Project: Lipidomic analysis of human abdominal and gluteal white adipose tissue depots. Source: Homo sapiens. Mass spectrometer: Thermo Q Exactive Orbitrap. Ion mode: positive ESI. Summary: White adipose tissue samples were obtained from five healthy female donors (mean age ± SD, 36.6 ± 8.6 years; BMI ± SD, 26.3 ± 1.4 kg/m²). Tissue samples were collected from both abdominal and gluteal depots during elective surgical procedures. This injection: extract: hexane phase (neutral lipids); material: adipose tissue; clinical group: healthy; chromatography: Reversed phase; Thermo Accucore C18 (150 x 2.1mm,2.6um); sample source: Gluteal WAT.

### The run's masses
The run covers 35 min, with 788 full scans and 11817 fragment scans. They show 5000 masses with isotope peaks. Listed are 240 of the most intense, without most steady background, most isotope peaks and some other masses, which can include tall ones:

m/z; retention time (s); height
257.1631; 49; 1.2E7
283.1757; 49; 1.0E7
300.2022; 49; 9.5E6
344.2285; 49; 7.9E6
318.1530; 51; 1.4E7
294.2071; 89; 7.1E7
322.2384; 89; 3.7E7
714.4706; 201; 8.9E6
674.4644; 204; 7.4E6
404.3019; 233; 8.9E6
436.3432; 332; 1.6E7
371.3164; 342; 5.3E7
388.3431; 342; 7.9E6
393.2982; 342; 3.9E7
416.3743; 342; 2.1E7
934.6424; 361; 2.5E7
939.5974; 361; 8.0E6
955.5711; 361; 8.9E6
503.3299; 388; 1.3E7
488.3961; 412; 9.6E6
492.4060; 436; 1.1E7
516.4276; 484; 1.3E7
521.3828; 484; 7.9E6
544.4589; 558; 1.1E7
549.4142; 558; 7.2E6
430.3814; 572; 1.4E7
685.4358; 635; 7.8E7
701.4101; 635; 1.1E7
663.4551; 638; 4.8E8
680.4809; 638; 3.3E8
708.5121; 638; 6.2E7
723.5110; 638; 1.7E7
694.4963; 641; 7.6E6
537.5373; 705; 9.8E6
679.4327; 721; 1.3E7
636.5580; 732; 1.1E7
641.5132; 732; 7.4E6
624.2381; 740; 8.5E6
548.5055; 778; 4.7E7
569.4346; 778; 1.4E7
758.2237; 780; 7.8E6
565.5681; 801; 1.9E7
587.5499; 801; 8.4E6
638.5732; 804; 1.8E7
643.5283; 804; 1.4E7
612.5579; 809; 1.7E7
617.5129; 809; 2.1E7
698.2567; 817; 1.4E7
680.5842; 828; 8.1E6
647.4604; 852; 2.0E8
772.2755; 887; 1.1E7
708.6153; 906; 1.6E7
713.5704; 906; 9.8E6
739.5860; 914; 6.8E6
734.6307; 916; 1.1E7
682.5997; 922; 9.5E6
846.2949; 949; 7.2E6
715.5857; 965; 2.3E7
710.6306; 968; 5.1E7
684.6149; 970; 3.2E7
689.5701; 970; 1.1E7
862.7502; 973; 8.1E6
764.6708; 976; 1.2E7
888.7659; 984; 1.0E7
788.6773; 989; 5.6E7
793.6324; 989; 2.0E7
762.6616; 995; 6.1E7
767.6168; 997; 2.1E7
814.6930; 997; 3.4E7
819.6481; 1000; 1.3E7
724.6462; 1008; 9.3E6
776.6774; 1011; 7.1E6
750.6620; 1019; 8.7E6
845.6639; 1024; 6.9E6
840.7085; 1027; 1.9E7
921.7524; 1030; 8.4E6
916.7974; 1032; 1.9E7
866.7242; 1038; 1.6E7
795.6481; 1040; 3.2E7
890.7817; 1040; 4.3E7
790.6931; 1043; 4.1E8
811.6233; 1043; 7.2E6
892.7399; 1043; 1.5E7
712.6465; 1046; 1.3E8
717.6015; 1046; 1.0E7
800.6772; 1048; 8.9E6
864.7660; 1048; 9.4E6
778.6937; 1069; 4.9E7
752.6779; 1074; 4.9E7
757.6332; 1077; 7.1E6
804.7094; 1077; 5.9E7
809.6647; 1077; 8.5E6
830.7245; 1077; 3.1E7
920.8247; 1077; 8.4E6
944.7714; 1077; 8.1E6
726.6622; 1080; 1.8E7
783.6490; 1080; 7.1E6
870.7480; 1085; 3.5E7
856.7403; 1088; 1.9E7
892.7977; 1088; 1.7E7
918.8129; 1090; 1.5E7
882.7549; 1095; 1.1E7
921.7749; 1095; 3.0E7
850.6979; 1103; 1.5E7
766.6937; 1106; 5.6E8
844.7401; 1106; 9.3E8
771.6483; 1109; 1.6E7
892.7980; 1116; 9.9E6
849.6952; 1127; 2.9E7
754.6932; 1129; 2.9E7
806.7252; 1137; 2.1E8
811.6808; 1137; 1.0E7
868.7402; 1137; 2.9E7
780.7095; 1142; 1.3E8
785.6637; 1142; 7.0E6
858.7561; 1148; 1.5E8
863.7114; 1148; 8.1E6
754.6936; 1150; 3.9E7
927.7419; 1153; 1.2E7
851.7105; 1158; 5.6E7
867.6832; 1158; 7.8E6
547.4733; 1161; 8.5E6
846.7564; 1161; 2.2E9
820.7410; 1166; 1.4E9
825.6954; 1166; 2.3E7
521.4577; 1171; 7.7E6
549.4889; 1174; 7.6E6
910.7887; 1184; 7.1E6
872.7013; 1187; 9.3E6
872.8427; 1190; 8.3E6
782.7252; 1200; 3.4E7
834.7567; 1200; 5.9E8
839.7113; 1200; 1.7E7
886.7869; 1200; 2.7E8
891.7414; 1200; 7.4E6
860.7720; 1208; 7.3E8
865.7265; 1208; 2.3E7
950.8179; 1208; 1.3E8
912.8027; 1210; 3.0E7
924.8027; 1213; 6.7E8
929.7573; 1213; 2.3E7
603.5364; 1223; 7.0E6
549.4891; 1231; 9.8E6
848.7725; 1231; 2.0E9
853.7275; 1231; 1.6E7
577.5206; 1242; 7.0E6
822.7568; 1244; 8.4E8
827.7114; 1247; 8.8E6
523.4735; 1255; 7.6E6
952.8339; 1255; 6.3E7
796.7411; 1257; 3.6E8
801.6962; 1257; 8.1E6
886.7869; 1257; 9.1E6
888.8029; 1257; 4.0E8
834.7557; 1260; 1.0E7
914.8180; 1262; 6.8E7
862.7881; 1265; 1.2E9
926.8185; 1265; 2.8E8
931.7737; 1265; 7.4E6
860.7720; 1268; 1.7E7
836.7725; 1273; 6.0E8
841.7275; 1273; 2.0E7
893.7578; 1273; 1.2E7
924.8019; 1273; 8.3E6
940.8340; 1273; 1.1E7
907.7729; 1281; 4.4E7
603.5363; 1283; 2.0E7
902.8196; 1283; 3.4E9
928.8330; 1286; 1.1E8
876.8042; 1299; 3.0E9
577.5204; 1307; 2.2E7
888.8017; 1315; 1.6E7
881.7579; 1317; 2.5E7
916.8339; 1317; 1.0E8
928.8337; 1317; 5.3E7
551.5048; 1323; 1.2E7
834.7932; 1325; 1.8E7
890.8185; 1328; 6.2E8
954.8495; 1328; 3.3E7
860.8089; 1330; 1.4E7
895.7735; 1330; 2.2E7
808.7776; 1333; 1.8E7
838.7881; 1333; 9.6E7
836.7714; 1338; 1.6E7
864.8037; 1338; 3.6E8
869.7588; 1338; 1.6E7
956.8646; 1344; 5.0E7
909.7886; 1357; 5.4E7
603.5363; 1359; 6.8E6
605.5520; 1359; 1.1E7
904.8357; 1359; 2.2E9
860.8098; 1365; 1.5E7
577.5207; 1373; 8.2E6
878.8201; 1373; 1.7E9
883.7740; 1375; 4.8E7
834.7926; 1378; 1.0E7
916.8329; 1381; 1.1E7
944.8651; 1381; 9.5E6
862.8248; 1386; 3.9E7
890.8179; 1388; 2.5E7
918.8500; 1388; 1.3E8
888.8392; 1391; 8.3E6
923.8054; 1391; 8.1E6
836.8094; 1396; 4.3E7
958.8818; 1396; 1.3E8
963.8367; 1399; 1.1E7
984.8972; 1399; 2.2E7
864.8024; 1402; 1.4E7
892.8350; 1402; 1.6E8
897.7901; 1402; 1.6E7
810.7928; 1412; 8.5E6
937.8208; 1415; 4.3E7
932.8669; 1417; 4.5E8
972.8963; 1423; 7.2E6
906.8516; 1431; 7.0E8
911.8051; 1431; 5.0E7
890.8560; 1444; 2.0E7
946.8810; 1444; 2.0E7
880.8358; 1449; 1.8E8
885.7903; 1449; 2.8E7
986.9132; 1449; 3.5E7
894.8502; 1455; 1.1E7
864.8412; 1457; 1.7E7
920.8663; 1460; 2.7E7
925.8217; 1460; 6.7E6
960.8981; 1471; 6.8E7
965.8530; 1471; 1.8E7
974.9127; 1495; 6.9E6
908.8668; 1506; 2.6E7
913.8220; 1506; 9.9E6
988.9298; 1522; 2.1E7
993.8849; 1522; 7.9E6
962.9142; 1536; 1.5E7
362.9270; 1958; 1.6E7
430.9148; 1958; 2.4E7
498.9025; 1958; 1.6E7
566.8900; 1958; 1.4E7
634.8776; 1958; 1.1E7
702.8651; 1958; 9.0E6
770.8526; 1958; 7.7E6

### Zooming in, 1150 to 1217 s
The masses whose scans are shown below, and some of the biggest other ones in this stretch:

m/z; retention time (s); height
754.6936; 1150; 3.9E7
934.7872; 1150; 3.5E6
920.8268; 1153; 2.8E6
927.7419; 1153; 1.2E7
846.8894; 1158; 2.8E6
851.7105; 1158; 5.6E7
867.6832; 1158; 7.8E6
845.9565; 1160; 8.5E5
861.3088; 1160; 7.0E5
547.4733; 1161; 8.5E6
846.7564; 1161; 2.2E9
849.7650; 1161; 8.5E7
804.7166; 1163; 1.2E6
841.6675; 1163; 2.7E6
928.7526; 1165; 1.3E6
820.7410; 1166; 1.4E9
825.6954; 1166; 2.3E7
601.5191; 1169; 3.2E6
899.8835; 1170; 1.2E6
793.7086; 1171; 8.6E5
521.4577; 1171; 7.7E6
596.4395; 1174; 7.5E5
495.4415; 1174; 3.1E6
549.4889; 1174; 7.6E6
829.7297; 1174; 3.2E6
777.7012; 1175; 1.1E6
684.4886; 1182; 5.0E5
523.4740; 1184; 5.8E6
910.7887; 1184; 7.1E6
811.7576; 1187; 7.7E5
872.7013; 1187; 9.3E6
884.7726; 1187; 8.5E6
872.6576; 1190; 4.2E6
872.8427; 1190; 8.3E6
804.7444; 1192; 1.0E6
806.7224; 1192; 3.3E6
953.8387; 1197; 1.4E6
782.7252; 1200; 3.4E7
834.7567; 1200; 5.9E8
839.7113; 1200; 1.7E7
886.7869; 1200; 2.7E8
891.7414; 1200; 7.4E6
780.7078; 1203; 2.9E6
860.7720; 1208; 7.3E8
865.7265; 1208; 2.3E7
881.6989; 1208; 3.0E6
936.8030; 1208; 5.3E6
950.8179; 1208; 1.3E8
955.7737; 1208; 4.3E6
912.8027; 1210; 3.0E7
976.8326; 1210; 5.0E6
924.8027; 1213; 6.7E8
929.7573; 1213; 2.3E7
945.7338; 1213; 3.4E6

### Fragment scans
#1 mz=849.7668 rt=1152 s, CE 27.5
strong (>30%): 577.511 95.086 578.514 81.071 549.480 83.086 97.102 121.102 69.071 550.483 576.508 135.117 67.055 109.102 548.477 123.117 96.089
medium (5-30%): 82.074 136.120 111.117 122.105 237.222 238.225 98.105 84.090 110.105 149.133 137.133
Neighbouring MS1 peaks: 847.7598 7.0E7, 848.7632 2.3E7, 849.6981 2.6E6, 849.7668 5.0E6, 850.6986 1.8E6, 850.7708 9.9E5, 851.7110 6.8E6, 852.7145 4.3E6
Composition C52H101N2O6+; not identified further. This ion alone may not settle the call. (p = 0.98).
Annotated peaks: m/z 67.055 C5H7+; m/z 69.071 C5H9+; m/z 81.071 C6H9+; m/z 83.086 C6H11+; m/z 95.086 C7H11+; m/z 97.102 C7H13+; m/z 109.102 C8H13+; m/z 111.117 C8H15+; m/z 137.133 C10H17+; m/z 237.222 C16H29O+; m/z 549.480 C34H63NO4+•; m/z 577.511 C36H67NO4+•

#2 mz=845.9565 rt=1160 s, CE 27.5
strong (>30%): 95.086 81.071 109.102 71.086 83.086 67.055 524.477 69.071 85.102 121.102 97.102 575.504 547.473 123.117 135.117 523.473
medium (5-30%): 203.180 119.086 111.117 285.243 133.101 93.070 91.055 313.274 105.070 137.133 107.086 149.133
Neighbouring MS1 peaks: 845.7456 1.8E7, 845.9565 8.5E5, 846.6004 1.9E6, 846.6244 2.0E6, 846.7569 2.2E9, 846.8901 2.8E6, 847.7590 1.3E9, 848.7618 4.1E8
Small ions: 137.133 C10H17+, 133.101 C10H13+, 119.086 C9H11+, 111.117 C8H15+, 109.102 C8H13+, 107.086 C8H11+, 105.070 C8H9+, 97.102 C7H13+, 95.086 C7H11+, 93.070 C7H9+, 91.055 C7H7+, 85.102 C6H13+, 83.086 C6H11+, 81.071 C6H9+, 71.086 C5H11+, 69.071 C5H9+, 67.055 C5H7+. The spectrum may be mixed.

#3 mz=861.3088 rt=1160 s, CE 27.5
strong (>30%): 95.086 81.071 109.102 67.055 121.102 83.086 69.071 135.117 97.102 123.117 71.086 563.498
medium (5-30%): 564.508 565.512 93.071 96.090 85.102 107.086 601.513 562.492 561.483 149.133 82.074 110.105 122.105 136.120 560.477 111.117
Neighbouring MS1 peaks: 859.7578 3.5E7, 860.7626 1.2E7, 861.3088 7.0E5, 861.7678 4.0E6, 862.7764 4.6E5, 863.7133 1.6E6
Small ions: 111.117 C8H15+, 109.102 C8H13+, 107.086 C8H11+, 97.102 C7H13+, 95.086 C7H11+, 93.071 C7H9+, 85.102 C6H13+, 83.086 C6H11+, 81.071 C6H9+, 71.086 C5H11+, 69.071 C5H9+, 67.055 C5H7+. The spectrum may be mixed.

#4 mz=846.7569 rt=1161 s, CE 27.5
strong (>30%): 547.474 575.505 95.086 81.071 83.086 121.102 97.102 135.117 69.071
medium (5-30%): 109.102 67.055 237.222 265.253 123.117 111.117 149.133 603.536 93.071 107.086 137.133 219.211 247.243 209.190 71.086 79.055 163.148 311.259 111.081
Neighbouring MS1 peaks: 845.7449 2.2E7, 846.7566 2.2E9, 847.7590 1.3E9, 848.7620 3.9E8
Lipid: TG 50:3 (C53H96O6, [M+NH4]+).
Annotated peaks: m/z 67.055 C5H7+; m/z 69.071 C5H9+; m/z 71.086 C5H11+; m/z 79.055 C6H7+; m/z 81.071 C6H9+; m/z 83.086 C6H11+; m/z 93.071 C7H9+; m/z 95.086 C7H11+; m/z 97.102 C7H13+; m/z 107.086 C8H11+; m/z 109.102 C8H13+; m/z 111.081 C7H11O+; m/z 111.117 C8H15+; m/z 137.133 C10H17+; m/z 163.148 C12H19+; m/z 209.190 C14H25O+; m/z 219.211 C16H27+; m/z 237.222 C16H29O+; m/z 247.243 C18H31+; m/z 265.253 C18H33O+; m/z 547.474 C35H63O4+; m/z 575.505 C37H67O4+; m/z 603.536 C39H71O4+

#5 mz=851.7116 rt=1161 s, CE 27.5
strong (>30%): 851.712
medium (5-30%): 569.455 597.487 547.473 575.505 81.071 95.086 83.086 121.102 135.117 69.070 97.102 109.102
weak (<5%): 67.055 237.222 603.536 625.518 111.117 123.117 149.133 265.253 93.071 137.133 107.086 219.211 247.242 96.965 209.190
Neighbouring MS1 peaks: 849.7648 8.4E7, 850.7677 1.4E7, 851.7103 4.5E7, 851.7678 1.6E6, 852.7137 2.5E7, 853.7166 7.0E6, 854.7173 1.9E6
Appears at about the same time as scan 4, and together they fit one molecule, C53H96O6, as [M+NH4]+ there and [M+Na]+ here. The ion is then C53H96NaO6+.
Annotated peaks: m/z 67.055 C5H7+; m/z 69.070 C5H9+; m/z 81.071 C6H9+; m/z 83.086 C6H11+; m/z 93.071 C7H9+; m/z 95.086 C7H11+; m/z 97.102 C7H13+; m/z 107.086 C8H11+; m/z 109.102 C8H13+; m/z 111.117 C8H15+; m/z 137.133 C10H17+; m/z 209.190 C14H25O+; m/z 219.211 C16H27+; m/z 237.222 C16H29O+; m/z 569.455 C35H62NaO4+; m/z 597.487 C37H66NaO4+; m/z 625.518 C39H70NaO4+; m/z 851.712 C53H96NaO6+ precursor

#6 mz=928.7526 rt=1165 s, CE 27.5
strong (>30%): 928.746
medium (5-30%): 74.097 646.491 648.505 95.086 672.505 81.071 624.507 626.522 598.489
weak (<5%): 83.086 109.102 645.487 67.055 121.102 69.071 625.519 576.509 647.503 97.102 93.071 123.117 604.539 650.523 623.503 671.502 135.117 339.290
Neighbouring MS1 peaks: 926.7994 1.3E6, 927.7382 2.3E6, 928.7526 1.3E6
Small ions: 109.102 C8H13+, 97.102 C7H13+, 95.086 C7H11+, 93.071 C7H9+, 83.086 C6H11+, 81.071 C6H9+, 74.097 C4H12N+, 69.071 C5H9+, 67.055 C5H7+.

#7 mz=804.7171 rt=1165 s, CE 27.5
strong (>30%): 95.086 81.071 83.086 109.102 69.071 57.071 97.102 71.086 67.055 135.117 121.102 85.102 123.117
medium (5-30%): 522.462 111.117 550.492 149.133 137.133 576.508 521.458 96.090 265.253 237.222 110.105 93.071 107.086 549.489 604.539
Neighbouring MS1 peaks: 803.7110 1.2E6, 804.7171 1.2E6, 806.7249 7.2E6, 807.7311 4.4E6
Ion formula probably C51H95O6+.

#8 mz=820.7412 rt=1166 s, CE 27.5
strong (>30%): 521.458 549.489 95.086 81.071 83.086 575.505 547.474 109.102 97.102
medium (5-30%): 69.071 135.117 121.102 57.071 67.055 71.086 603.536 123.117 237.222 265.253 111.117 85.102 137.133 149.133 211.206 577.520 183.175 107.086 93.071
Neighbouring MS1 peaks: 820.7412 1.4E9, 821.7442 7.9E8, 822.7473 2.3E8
Lipid: TG 48:2 (C51H94O6, [M+NH4]+). Only the total of carbons and double bonds is known.
Annotated peaks: m/z 57.071 C4H9+; m/z 67.055 C5H7+; m/z 69.071 C5H9+; m/z 71.086 C5H11+; m/z 81.071 C6H9+; m/z 83.086 C6H11+; m/z 85.102 C6H13+; m/z 93.071 C7H9+; m/z 95.086 C7H11+; m/z 97.102 C7H13+; m/z 107.086 C8H11+; m/z 109.102 C8H13+; m/z 111.117 C8H15+; m/z 137.133 C10H17+; m/z 183.175 C12H23O+; m/z 211.206 C14H27O+; m/z 237.222 C16H29O+; m/z 265.253 C18H33O+; m/z 521.458 C33H61O4+; m/z 547.474 C35H63O4+; m/z 549.489 C35H65O4+; m/z 575.505 C37H67O4+; m/z 577.520 C37H69O4+; m/z 603.536 C39H71O4+

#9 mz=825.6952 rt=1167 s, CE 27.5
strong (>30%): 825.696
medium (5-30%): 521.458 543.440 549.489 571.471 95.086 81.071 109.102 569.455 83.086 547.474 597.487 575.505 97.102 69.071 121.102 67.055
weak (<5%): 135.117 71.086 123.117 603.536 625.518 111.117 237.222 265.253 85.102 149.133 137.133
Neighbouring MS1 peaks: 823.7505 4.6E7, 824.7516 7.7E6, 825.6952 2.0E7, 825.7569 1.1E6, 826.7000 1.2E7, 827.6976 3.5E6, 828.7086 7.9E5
Appears at about the same time as scan 8, and the two masses fit one molecule, C51H94O6, as [M+NH4]+ there and [M+Na]+ here. The ion is then C51H94NaO6+.
Annotated peaks: m/z 67.055 C5H7+; m/z 69.071 C5H9+; m/z 71.086 C5H11+; m/z 81.071 C6H9+; m/z 83.086 C6H11+; m/z 85.102 C6H13+; m/z 95.086 C7H11+; m/z 97.102 C7H13+; m/z 109.102 C8H13+; m/z 111.117 C8H15+; m/z 137.133 C10H17+; m/z 237.222 C16H29O+; m/z 265.253 C18H33O+; m/z 543.440 C33H60NaO4+; m/z 569.455 C35H62NaO4+; m/z 571.471 C35H64NaO4+; m/z 597.487 C37H66NaO4+; m/z 625.518 C39H70NaO4+; m/z 825.696 C51H94NaO6+ precursor

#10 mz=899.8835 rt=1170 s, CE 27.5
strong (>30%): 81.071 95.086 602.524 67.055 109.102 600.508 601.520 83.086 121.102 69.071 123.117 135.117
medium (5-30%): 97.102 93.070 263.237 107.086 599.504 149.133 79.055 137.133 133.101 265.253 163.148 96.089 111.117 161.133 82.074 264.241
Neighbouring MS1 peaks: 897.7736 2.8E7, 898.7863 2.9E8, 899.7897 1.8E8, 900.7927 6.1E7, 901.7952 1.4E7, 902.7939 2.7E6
Small ions: 137.133 C10H17+, 133.101 C10H13+, 111.117 C8H15+, 109.102 C8H13+, 107.086 C8H11+, 97.102 C7H13+, 95.086 C7H11+, 93.070 C7H9+, 83.086 C6H11+, 81.071 C6H9+, 79.055 C6H7+, 69.071 C5H9+, 67.055 C5H7+. The spectrum may be mixed.

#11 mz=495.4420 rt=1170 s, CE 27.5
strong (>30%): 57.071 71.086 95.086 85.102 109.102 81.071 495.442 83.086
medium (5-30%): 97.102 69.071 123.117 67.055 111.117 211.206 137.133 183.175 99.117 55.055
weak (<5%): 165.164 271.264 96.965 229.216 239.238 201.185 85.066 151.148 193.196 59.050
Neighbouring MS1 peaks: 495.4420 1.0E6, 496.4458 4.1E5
Composition C31H59O4+; not identified further. (p = 1.00). Class: Glycerolipids.
Annotated peaks: m/z 55.055 C4H7+; m/z 57.071 C4H9+; m/z 67.055 C5H7+; m/z 69.071 C5H9+; m/z 71.086 C5H11+; m/z 81.071 C6H9+; m/z 83.086 C6H11+; m/z 85.102 C6H13+; m/z 95.086 C7H11+; m/z 97.102 C7H13+; m/z 99.117 C7H15+; m/z 109.102 C8H13+; m/z 111.117 C8H15+; m/z 137.133 C10H17+; m/z 183.175 C12H23O+; m/z 211.206 C14H27O+; m/z 495.442 C31H59O4+ precursor

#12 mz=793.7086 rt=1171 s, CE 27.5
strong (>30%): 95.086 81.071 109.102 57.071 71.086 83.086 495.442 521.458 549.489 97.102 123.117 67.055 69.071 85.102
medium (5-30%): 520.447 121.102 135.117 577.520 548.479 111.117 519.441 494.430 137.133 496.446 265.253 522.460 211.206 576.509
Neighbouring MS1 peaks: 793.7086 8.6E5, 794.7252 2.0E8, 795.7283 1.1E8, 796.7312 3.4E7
Small ions: 137.133 C10H17+, 111.117 C8H15+, 109.102 C8H13+, 97.102 C7H13+, 95.086 C7H11+, 85.102 C6H13+, 83.086 C6H11+, 81.071 C6H9+, 71.086 C5H11+, 69.071 C5H9+, 67.055 C5H7+, 57.071 C4H9+.

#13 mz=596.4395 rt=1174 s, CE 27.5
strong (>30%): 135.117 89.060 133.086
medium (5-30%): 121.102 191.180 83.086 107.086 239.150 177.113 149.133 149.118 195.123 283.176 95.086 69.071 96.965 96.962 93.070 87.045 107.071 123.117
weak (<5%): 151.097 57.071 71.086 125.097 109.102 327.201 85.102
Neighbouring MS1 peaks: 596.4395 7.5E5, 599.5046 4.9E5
Ion formula probably C30H62NO10+. (p = 0.52).
Annotated peaks: m/z 57.071 C4H9+; m/z 69.071 C5H9+; m/z 71.086 C5H11+; m/z 83.086 C6H11+; m/z 87.045 C4H7O2+; m/z 89.060 C4H9O2+; m/z 93.070 C7H9+; m/z 95.086 C7H11+; m/z 107.071 C4H11O3+; m/z 107.086 C8H11+; m/z 109.102 C8H13+; m/z 125.097 C8H13O+; m/z 133.086 C6H13O3+; m/z 151.097 C6H15O4+; m/z 177.113 C8H17O4+; m/z 191.180 C14H23+; m/z 195.123 C8H19O5+; m/z 239.150 C10H23O6+; m/z 283.176 C12H27O7+

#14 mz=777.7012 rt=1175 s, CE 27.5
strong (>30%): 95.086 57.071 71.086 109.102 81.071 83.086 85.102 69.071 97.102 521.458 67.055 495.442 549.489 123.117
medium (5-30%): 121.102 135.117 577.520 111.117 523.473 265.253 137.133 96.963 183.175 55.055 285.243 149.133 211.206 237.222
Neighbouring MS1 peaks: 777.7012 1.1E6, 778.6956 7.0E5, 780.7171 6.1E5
Level 3: related to TG 50:1, with -C4H8 (-56.0626 Da). Likely C49H92O6, observed as [M+H]+. Most simply C4H8 fewer (shorter chain), position undetermined. The scaffold is a hypothesis.
Annotated peaks: m/z 55.055 C4H7+; m/z 57.071 C4H9+; m/z 67.055 C5H7+; m/z 69.071 C5H9+; m/z 71.086 C5H11+; m/z 81.071 C6H9+; m/z 83.086 C6H11+; m/z 85.102 C6H13+; m/z 95.086 C7H11+; m/z 97.102 C7H13+; m/z 109.102 C8H13+; m/z 111.117 C8H15+; m/z 137.133 C10H17+; m/z 183.175 C12H23O+; m/z 265.253 C18H33O+; m/z 495.442 C31H59O4+; m/z 521.458 C33H61O4+; m/z 577.520 C37H69O4+

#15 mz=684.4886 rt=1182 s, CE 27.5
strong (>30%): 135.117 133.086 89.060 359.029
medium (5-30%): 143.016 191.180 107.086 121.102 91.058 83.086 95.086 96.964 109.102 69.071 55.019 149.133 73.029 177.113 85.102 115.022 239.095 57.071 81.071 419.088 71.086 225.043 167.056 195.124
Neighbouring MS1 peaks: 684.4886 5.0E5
Ion formula probably C34H70NO12+. (p = 0.70).
Ranked candidates for C34H66O12 [M+NH4]+: CC(C)CC(C)(C#CC(C)(CC(C)C)OCCOCCOCCOCCOCCO)OCCOCCOCCOCCOCCO: 0.21; none of these: 0.79
Annotated peaks: m/z 55.019 C3H3O+; m/z 57.071 C4H9+; m/z 69.071 C5H9+; m/z 71.086 C5H11+; m/z 73.029 C3H5O2+; m/z 81.071 C6H9+; m/z 83.086 C6H11+; m/z 85.102 C6H13+; m/z 89.060 C4H9O2+; m/z 95.086 C7H11+; m/z 107.086 C8H11+; m/z 109.102 C8H13+; m/z 133.086 C6H13O3+; m/z 167.056 C5H11O6+; m/z 177.113 C8H17O4+; m/z 191.180 C14H23+; m/z 195.124 C8H19O5+; m/z 239.095 C15H13NO2+•

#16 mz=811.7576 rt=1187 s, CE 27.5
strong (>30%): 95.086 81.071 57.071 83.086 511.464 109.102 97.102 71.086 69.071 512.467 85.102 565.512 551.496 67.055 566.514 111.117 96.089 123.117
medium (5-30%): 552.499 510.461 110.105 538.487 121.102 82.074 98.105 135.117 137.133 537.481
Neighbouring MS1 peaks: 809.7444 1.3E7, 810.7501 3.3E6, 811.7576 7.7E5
Small ions: 137.133 C10H17+, 111.117 C8H15+, 109.102 C8H13+, 97.102 C7H13+, 95.086 C7H11+, 85.102 C6H13+, 83.086 C6H11+, 81.071 C6H9+, 71.086 C5H11+, 69.071 C5H9+, 67.055 C5H7+, 57.071 C4H9+.

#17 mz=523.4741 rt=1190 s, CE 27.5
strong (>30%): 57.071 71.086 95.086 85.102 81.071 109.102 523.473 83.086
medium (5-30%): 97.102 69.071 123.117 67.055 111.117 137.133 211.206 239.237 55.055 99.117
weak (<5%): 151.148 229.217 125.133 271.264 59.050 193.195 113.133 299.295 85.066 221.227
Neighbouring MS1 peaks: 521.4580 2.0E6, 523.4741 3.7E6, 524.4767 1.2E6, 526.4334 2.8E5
Composition C33H63O4+; not identified further. (p = 1.00). Class: Glycerolipids.
Annotated peaks: m/z 55.055 C4H7+; m/z 57.071 C4H9+; m/z 67.055 C5H7+; m/z 69.071 C5H9+; m/z 71.086 C5H11+; m/z 81.071 C6H9+; m/z 83.086 C6H11+; m/z 85.102 C6H13+; m/z 95.086 C7H11+; m/z 97.102 C7H13+; m/z 99.117 C7H15+; m/z 109.102 C8H13+; m/z 111.117 C8H15+; m/z 137.133 C10H17+; m/z 211.206 C14H27O+; m/z 239.237 C16H31O+; m/z 523.473 C33H63O4+ precursor

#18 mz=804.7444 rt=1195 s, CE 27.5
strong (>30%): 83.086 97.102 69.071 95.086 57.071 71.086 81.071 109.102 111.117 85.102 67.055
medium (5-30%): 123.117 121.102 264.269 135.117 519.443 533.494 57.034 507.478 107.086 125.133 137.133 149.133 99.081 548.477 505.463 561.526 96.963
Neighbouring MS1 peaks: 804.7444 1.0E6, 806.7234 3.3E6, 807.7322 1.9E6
Composition C51H98NO5+; not identified further. (p = 0.94). Class: Glycerolipids.
Annotated peaks: m/z 57.034 C3H5O+; m/z 57.071 C4H9+; m/z 67.055 C5H7+; m/z 69.071 C5H9+; m/z 71.086 C5H11+; m/z 81.071 C6H9+; m/z 83.086 C6H11+; m/z 85.102 C6H13+; m/z 95.086 C7H11+; m/z 97.102 C7H13+; m/z 99.081 C6H11O+; m/z 107.086 C8H11+; m/z 109.102 C8H13+; m/z 111.117 C8H15+; m/z 125.133 C9H17+; m/z 137.133 C10H17+; m/z 264.269 C18H34N+; m/z 505.463 C33H61O3+; m/z 507.478 C33H63O3+; m/z 519.443 C33H59O4+; m/z 533.494 C35H65O3+; m/z 561.526 C37H69O3+

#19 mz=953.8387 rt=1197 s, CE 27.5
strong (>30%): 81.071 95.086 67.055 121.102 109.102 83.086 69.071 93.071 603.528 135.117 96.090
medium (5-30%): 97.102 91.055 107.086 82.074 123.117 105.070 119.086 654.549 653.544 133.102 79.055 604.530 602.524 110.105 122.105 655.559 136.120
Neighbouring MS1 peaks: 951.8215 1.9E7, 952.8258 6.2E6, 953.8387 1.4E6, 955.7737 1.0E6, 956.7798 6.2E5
Small ions: 133.102 C10H13+, 119.086 C9H11+, 109.102 C8H13+, 107.086 C8H11+, 105.070 C8H9+, 97.102 C7H13+, 95.086 C7H11+, 93.071 C7H9+, 91.055 C7H7+, 83.086 C6H11+, 81.071 C6H9+, 79.055 C6H7+, 69.071 C5H9+, 67.055 C5H7+.

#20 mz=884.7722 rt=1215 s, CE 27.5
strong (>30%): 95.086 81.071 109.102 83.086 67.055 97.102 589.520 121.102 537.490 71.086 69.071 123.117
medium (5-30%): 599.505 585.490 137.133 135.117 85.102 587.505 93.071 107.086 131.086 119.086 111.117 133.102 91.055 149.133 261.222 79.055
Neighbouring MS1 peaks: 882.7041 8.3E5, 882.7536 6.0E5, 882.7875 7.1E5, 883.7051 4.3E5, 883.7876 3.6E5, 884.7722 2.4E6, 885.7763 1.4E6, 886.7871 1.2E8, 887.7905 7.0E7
[M+NH4]+ of TG 53:5, C56H98O6 (rule-based lipid annotation). Only the total of carbons and double bonds is known.
Annotated peaks: m/z 67.055 C5H7+; m/z 69.071 C5H9+; m/z 71.086 C5H11+; m/z 79.055 C6H7+; m/z 81.071 C6H9+; m/z 83.086 C6H11+; m/z 85.102 C6H13+; m/z 91.055 C7H7+; m/z 93.071 C7H9+; m/z 95.086 C7H11+; m/z 97.102 C7H13+; m/z 107.086 C8H11+; m/z 109.102 C8H13+; m/z 111.117 C8H15+; m/z 119.086 C9H11+; m/z 131.086 C10H11+; m/z 133.102 C10H13+; m/z 137.133 C10H17+; m/z 261.222 C18H29O+; m/z 537.490 C34H65O4+; m/z 585.490 C38H65O4+; m/z 587.505 C38H67O4+; m/z 589.520 C38H69O4+; m/z 599.505 C39H67O4+

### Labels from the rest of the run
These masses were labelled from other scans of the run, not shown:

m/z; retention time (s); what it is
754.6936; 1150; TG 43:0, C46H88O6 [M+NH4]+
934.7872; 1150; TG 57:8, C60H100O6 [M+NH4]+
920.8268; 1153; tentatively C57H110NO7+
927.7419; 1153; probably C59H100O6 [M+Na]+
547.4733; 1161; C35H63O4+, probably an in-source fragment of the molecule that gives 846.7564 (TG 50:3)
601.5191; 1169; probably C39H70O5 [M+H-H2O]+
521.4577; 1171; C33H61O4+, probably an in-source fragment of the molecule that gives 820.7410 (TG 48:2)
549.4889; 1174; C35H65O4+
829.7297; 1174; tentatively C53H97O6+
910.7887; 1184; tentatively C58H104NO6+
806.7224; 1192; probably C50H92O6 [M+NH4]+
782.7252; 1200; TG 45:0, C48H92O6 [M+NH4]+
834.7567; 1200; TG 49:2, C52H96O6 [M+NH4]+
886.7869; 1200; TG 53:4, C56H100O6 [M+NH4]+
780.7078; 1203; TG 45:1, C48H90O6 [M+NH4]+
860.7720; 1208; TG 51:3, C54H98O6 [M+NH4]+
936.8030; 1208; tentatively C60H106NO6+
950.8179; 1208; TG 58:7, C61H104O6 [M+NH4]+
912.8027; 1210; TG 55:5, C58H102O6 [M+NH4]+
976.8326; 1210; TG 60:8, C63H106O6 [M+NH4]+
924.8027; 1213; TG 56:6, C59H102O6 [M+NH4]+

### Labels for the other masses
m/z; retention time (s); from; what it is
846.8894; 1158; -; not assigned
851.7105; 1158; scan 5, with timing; probably [M+Na]+ of the molecule that gives 846.7564 (TG 50:3)
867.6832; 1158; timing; probably [M+K]+ of the molecule that gives 846.7564 (TG 50:3)
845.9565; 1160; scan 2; not assigned
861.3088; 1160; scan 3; not assigned
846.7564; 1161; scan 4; TG 50:3, C53H96O6 [M+NH4]+
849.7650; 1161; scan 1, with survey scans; probably an isotope peak of 846.7564, and not the ion that its scan alone suggests
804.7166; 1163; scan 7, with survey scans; probably an isotope peak of 803.7186
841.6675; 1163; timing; probably [M+K]+ of the molecule that gives 820.7410 (TG 48:2)
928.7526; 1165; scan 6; not assigned
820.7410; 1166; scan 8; TG 48:2, C51H94O6 [M+NH4]+
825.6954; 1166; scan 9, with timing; probably [M+Na]+ of the molecule that gives 820.7410 (TG 48:2)
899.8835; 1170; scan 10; not assigned
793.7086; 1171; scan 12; not assigned
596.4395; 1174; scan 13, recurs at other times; tentatively C30H62NO10+ (perhaps background, or a peak's tail)
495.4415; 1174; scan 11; C31H59O4+
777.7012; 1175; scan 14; probably C49H92O6 [M+H]+
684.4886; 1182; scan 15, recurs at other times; tentatively C34H70NO12+ (perhaps background, or a peak's tail)
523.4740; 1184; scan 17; C33H63O4+
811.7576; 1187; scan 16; not assigned
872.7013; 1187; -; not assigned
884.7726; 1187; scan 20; TG 53:5, C56H98O6 [M+NH4]+
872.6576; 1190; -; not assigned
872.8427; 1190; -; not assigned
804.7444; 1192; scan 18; C51H98NO5+
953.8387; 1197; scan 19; not assigned
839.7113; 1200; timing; probably [M+Na]+ of the molecule that gives 834.7567 (TG 49:2)
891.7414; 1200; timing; probably [M+Na]+ of the molecule that gives 886.7869 (TG 53:4)
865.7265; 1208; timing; probably [M+Na]+ of the molecule that gives 860.7720 (TG 51:3)
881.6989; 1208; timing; probably [M+K]+ of the molecule that gives 860.7720 (TG 51:3)
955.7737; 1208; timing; probably [M+Na]+ of the molecule that gives 950.8179 (TG 58:7)
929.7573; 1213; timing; probably [M+Na]+ of the molecule that gives 924.8027 (TG 56:6)
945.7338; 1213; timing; probably [M+K]+ of the molecule that gives 924.8027 (TG 56:6)

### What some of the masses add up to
- At 1161 s, 4 masses probably come from one molecule, TG 50:3 (C53H96O6): 846.7564 [M+NH4]+, 851.7105 [M+Na]+, 867.6832 [M+K]+ and 547.4733 fragment.
- At 1166 s, 4 masses probably come from one molecule, TG 48:2 (C51H94O6): 820.7410 [M+NH4]+, 825.6954 [M+Na]+, 841.6675 [M+K]+ and 521.4577 fragment.
- At 1200 s, 2 masses probably come from one molecule, TG 49:2 (C52H96O6): 834.7567 [M+NH4]+ and 839.7113 [M+Na]+.
- At 1200 s, 2 masses probably come from one molecule, TG 53:4 (C56H100O6): 886.7869 [M+NH4]+ and 891.7414 [M+Na]+.
- At 1208 s, 3 masses probably come from one molecule, TG 51:3 (C54H98O6): 860.7720 [M+NH4]+, 865.7265 [M+Na]+ and 881.6989 [M+K]+.
- At 1208 s, 2 masses probably come from one molecule, TG 58:7 (C61H104O6): 950.8179 [M+NH4]+ and 955.7737 [M+Na]+.
- At 1213 s, 3 masses probably come from one molecule, TG 56:6 (C59H102O6): 924.8027 [M+NH4]+, 929.7573 [M+Na]+ and 945.7338 [M+K]+.